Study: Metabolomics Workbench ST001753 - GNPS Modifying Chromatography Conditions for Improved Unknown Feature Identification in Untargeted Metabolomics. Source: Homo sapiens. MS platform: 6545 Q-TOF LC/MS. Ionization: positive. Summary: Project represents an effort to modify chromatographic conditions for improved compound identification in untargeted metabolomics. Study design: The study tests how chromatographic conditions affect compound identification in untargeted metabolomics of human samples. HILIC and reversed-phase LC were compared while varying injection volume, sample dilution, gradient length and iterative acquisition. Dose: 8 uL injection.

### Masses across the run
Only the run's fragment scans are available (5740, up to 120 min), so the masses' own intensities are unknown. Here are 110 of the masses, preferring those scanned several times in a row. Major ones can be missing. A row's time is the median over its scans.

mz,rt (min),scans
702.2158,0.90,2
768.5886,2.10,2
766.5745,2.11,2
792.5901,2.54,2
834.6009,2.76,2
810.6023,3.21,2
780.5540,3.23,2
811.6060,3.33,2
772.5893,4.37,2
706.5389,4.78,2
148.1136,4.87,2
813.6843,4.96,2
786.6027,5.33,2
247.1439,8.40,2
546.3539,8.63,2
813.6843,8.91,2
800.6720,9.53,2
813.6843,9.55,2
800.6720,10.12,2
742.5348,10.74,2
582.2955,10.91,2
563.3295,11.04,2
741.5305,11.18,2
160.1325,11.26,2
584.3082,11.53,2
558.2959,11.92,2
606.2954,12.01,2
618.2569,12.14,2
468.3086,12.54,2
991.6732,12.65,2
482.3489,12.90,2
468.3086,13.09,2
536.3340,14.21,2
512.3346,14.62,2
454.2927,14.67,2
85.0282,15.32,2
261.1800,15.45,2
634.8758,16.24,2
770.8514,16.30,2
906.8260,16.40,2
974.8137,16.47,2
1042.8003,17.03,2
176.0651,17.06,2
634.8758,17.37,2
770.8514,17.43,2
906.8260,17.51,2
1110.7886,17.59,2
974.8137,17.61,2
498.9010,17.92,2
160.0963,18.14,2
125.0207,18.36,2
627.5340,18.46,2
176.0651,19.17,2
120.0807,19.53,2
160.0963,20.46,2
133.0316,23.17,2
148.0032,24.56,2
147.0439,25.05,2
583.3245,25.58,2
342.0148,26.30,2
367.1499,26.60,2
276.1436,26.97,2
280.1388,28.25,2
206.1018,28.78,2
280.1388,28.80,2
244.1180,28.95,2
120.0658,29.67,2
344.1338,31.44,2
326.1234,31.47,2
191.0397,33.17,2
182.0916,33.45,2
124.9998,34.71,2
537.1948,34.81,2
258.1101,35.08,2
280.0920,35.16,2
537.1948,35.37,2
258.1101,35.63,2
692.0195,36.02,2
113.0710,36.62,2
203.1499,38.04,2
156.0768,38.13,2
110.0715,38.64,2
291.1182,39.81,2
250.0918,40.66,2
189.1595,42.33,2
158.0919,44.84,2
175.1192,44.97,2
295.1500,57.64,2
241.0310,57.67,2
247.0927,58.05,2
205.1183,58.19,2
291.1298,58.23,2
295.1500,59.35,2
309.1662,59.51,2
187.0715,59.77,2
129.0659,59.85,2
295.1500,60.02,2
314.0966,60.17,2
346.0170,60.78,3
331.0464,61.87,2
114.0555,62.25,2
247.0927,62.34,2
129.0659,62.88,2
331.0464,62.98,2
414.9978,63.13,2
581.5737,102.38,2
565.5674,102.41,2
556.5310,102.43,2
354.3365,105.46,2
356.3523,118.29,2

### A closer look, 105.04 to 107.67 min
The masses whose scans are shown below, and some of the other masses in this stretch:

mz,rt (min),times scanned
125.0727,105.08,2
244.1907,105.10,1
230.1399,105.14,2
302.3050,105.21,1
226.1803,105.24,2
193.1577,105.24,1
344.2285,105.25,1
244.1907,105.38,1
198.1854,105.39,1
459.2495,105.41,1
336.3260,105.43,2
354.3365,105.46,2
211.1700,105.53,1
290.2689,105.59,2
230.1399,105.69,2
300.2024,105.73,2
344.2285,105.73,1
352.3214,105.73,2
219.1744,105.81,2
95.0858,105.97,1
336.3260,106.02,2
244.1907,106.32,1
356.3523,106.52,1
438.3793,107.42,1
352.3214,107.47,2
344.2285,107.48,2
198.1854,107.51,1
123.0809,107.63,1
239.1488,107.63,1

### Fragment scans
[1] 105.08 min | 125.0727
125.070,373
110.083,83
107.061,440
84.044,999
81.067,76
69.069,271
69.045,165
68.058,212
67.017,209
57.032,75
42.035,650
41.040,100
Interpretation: Fragments with one fitting formula: 107.061 C6H7N2+, 84.044 C4H6NO+, 69.045 C3H5N2+. Often a marker: 84.044 (glutamate or glutamine fragment); isomers are possible. No formula scored well. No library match.

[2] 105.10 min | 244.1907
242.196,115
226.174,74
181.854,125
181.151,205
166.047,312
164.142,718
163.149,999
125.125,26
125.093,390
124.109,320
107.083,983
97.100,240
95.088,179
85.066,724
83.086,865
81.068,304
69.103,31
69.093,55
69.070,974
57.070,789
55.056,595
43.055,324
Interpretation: Ion formula C13H26NO3+; adduct and structure open.

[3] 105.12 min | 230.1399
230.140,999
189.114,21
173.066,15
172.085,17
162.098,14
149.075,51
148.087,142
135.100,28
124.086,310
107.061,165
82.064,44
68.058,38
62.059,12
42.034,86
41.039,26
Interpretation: Ion formula C12H16N5+; adduct and structure open. A better scan would help confirm this. Estimated probability 0.98.
Peak assignments: 41.039 C3H5+ | 42.034 C2H4N+ | 124.086 C6H10N3+ | 148.087 C8H10N3+ (C4H6N2 lost) | 189.114 C10H13N4+ (C2H3N lost) | 230.140 precursor

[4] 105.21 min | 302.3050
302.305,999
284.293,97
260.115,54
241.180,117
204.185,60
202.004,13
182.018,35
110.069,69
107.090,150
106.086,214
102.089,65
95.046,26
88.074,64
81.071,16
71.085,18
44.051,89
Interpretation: Ion formula C18H40NO2+; adduct and structure open.

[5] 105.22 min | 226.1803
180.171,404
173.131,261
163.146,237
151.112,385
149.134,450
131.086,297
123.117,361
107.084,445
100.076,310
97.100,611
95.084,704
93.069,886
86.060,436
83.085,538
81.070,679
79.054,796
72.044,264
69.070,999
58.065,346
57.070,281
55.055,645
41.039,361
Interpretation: C13H24NO2+; most likely C13H23NO2 as [M+H]+. No structure assigned. Estimated probability 0.84.
Peak assignments: 41.039 C3H5+ | 55.055 C4H7+ | 57.070 C4H9+ | 58.065 C3H8N+ | 69.070 C5H9+ | 72.044 C3H6NO+ | 79.054 C6H7+ | 81.070 C6H9+ | 83.085 C6H11+ | 86.060 C4H8NO+ | 93.069 C7H9+ | 97.100 C7H13+ | 100.076 C5H10NO+ | 123.117 C9H15+ | 131.086 C10H11+ | 151.112 C10H15O+ (C3H9NO lost)

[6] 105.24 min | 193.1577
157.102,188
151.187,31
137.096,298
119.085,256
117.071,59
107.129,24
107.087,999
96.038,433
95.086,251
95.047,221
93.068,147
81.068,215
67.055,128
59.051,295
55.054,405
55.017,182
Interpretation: Best ion formula, uncertain: C13H21O+. A better scan would help confirm this.

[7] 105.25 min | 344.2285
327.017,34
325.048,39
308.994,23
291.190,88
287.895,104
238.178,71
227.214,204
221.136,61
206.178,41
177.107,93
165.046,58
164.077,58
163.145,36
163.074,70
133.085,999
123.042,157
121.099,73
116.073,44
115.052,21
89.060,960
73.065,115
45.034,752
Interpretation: Tentatively heptaethylene glycol, OCCOCCOCCOCCOCCOCCOCCO (C14H30O8, [M+NH4]+). A better scan would help confirm this. Estimated probability 0.61.
Ranked candidates for C14H30O8 [M+NH4]+: 0.61 heptaethylene glycol, OCCOCCOCCOCCOCCOCCOCCO | 0.39 none of these
Peak assignments: 45.034 C2H5O+ | 73.065 C4H9O+ | 89.060 C4H9O2+ | 133.085 C6H13O3+

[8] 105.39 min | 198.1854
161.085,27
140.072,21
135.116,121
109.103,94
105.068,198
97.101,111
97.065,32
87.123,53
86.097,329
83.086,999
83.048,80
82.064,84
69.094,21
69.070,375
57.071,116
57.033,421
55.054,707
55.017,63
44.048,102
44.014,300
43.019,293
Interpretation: C12H24NO+; most likely C12H23NO as [M+H]+. No structure assigned. Estimated probability 0.86.
Peak assignments: 43.019 C2H3O+ | 44.014 CH2NO+ | 55.017 C3H3O+ | 55.054 C4H7+ | 57.033 C3H5O+ | 57.071 C4H9+ | 69.070 C5H9+ | 83.086 C6H11+ | 86.097 C5H12N+ | 97.101 C7H13+ | 135.116 C10H15+

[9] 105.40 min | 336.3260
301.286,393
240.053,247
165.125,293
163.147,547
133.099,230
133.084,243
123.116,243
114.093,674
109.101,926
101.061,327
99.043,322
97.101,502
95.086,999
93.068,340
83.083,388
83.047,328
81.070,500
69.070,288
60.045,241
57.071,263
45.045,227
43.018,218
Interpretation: A weak lead: FA 22:2 amide, C22H41NO, [M+H]+.

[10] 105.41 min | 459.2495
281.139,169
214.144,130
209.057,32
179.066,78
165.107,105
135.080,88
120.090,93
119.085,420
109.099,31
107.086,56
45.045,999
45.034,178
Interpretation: Fragments with one fitting formula: 135.080 C9H11O+, 119.085 C9H11+, 107.086 C8H11+, 45.034 C2H5O+. No formula scored well. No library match.

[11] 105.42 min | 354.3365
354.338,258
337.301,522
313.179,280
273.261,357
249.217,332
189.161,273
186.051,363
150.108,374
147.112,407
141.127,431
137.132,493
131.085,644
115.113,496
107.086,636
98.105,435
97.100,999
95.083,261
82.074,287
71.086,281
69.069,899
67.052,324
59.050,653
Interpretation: A weak lead: FA 22:2, C22H40O2, [M+NH4]+.

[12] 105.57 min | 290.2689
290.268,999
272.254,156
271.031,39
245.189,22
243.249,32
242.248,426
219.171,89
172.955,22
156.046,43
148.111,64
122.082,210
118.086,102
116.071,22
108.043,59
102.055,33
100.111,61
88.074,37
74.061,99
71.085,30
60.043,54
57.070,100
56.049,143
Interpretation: Tentatively N,N-bis(2-hydroxyethyl)dodecan-1-amine oxide, CCCCCCCCCCCC[N+]([O-])(CCO)CCO or a related isomer (C16H35NO3, [M+H]+). Estimated probability 0.50.
Ranked candidates for C16H35NO3 [M+H]+: 0.29 N,N-bis(2-hydroxyethyl)dodecan-1-amine oxide, CCCCCCCCCCCC[N+]([O-])(CCO)CCO | 0.71 none of these
Peak assignments: 56.049 C3H6N+ | 57.070 C4H9+ | 60.043 C2H6NO+ | 71.085 C5H11+ | 74.061 C3H8NO+ | 100.111 C6H14N+ | 102.055 C4H8NO2+ | 116.071 C5H10NO2+ | 118.086 C5H12NO2+ | 122.082 C4H12NO3+ | 242.248 C15H32NO+ (CH4O2 lost) | 290.268 precursor

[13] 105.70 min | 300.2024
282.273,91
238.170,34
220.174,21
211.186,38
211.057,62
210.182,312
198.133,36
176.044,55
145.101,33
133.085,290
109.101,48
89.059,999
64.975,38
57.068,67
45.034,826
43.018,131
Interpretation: [M+NH4]+ of C12H26O7, probably Hexaethylene glycol, OCCOCCOCCOCCOCCOCCO. Estimated probability 0.87.
Ranked candidates for C12H26O7 [M+NH4]+: 0.87 Hexaethylene glycol, OCCOCCOCCOCCOCCOCCO | 0.13 none of these
Peak assignments: 43.018 C2H3O+ | 45.034 C2H5O+ | 89.059 C4H9O2+ (*CCOCCO) | 109.101 C8H13+

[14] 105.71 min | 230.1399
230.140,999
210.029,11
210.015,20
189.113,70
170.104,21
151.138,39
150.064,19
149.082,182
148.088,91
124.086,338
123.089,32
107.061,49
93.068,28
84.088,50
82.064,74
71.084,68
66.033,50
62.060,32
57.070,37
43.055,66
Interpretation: Ion formula C12H16N5+; adduct and structure open. A better scan would help confirm this. Estimated probability 0.92.
Peak assignments: 43.055 C3H7+ | 57.070 C4H9+ | 107.061 C6H7N2+ | 124.086 C6H10N3+ | 149.082 C7H9N4+ (C5H7N lost) | 189.113 C10H13N4+ (C2H3N lost) | 230.140 precursor

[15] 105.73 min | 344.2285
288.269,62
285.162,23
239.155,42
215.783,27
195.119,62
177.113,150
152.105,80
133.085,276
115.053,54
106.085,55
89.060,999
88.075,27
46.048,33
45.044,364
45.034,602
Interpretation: [M+NH4]+ of C14H30O8, probably heptaethylene glycol, OCCOCCOCCOCCOCCOCCOCCO. A better scan would help confirm this. Estimated probability 0.89.
Ranked candidates for C14H30O8 [M+NH4]+: 0.89 heptaethylene glycol, OCCOCCOCCOCCOCCOCCOCCO | 0.11 none of these
Peak assignments: 45.034 C2H5O+ | 89.060 C4H9O2+ (*CCOCCO) | 133.085 C6H13O3+ (*CCOCCOCCO)

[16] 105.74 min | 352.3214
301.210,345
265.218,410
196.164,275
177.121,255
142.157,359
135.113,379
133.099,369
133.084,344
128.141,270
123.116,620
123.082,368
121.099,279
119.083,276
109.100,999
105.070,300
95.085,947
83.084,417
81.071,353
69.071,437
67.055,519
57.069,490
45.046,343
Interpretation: Ion formula C22H42NO2+; adduct and structure open.

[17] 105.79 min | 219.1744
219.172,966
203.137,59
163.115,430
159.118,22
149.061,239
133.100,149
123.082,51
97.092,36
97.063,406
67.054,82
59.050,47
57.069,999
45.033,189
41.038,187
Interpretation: Fragments with one fitting formula: 133.100 C10H13+, 67.054 C5H7+, 45.033 C2H5O+, 41.038 C3H5+. No formula scored well. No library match.

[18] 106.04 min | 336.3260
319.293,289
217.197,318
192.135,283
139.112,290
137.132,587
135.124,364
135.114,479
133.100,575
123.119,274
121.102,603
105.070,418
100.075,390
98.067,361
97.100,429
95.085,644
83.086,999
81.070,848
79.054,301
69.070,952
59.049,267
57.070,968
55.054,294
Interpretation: Ion formula C22H42NO+; adduct and structure open. Estimated probability 0.97.
Peak assignments: 55.054 C4H7+ | 57.070 C4H9+ | 59.049 C3H7O+ | 69.070 C5H9+ | 79.054 C6H7+ | 81.070 C6H9+ | 83.086 C6H11+ | 95.085 C7H11+ | 100.075 C5H10NO+ | 105.070 C8H9+ | 133.100 C10H13+ | 137.132 C10H17+ | 139.112 C9H15O+

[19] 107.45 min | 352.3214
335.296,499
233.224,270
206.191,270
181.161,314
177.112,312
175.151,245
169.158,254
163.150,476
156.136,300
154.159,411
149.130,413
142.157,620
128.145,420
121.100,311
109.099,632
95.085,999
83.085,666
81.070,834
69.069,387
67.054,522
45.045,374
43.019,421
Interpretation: Ion formula C22H42NO2+; adduct and structure open. Much of the strong signal is not assigned to this ion.

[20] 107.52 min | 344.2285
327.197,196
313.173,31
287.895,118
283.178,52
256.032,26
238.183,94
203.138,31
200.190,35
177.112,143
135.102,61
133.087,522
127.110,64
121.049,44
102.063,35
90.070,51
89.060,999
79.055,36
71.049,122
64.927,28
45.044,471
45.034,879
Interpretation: [M+NH4]+ of C14H30O8, probably heptaethylene glycol, OCCOCCOCCOCCOCCOCCOCCO. A better scan would help confirm this. Estimated probability 0.84.
Ranked candidates for C14H30O8 [M+NH4]+: 0.84 heptaethylene glycol, OCCOCCOCCOCCOCCOCCOCCO | 0.16 none of these
Peak assignments: 45.034 C2H5O+ | 71.049 C4H7O+ | 89.060 C4H9O2+ (*CCOCCO) | 121.049 C4H9O4+ | 177.112 C8H17O4+ (*CCOCCOCCOCCO)

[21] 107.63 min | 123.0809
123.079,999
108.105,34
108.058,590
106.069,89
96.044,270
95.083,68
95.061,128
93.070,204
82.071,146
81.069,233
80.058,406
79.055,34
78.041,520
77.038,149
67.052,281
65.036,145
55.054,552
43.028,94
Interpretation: Losses from the precursor: CH2O to 93.070, C2H2O to 81.069, C2H6O to 77.038. Fragments with one fitting formula: 95.061 C5H7N2+, 93.070 C7H9+, 81.069 C6H9+, 77.038 C6H5+, 55.054 C4H7+. No formula scored well. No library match.

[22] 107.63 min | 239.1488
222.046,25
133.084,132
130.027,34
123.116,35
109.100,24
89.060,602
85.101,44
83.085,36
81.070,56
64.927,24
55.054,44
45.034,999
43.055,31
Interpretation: Likely pentaethylene glycol, OCCOCCOCCOCCOCCO or a close isomer (C10H22O6, [M+H]+). Estimated probability 0.79.
Ranked candidates for C10H22O6 [M+H]+: 0.32 pentaethylene glycol, OCCOCCOCCOCCOCCO | 0.68 none of these
Peak assignments: 45.034 C2H5O+ | 55.054 C4H7+ | 81.070 C6H9+ | 85.101 C6H13+ | 89.060 C4H9O2+

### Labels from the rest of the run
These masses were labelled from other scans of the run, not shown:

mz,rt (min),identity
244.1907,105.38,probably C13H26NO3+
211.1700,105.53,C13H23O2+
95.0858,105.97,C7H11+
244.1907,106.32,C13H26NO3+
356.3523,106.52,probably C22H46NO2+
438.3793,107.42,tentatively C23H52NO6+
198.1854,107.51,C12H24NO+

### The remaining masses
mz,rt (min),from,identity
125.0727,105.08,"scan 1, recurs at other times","no label (perhaps background, or a peak's tail)"
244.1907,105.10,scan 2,probably C13H26NO3+
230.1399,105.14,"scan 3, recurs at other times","probably C12H16N5+ (perhaps background, or a peak's tail)"
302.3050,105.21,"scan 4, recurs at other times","probably C18H40NO2+ (perhaps background, or a peak's tail)"
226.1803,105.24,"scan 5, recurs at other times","probably C13H23NO2 [M+H]+ (perhaps background, or a peak's tail)"
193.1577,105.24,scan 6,tentatively C13H21O+
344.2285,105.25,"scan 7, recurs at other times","tentatively heptaethylene glycol, C14H30O8 [M+NH4]+, usually a lab contaminant (perhaps background, or a peak's tail)"
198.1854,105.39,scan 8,probably C12H23NO [M+H]+
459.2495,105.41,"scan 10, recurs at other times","no label (perhaps background, or a peak's tail)"
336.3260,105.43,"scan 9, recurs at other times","tentatively FA 22:2 amide, C22H41NO [M+H]+, usually a lab contaminant (perhaps background, or a peak's tail)"
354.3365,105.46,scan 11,"tentatively FA 22:2, C22H40O2 [M+NH4]+"
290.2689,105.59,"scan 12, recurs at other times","tentatively N,N-bis(2-hydroxyethyl)dodecan-1-amine oxide or an isomer, C16H35NO3 [M+H]+, usually a lab contaminant (perhaps background, or a peak's tail)"
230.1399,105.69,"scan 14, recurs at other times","probably C12H16N5+ (perhaps background, or a peak's tail)"
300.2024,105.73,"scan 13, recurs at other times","likely Hexaethylene glycol, C12H26O7 [M+NH4]+, usually a lab contaminant (perhaps background, or a peak's tail)"
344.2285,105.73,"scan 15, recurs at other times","likely heptaethylene glycol, C14H30O8 [M+NH4]+, usually a lab contaminant (perhaps background, or a peak's tail)"
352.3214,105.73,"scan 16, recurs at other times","probably C22H42NO2+ (perhaps background, or a peak's tail)"
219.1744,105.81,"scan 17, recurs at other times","no label (perhaps background, or a peak's tail)"
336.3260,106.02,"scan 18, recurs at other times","C22H42NO+ (perhaps background, or a peak's tail)"
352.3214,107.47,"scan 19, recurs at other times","probably C22H42NO2+ (the spectrum may be mixed) (perhaps background, or a peak's tail)"
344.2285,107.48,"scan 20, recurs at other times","likely heptaethylene glycol, C14H30O8 [M+NH4]+, usually a lab contaminant (perhaps background, or a peak's tail)"
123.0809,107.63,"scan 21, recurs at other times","no label (perhaps background, or a peak's tail)"
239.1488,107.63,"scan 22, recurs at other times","likely pentaethylene glycol or an isomer, C10H22O6 [M+H]+, usually a lab contaminant (perhaps background, or a peak's tail)"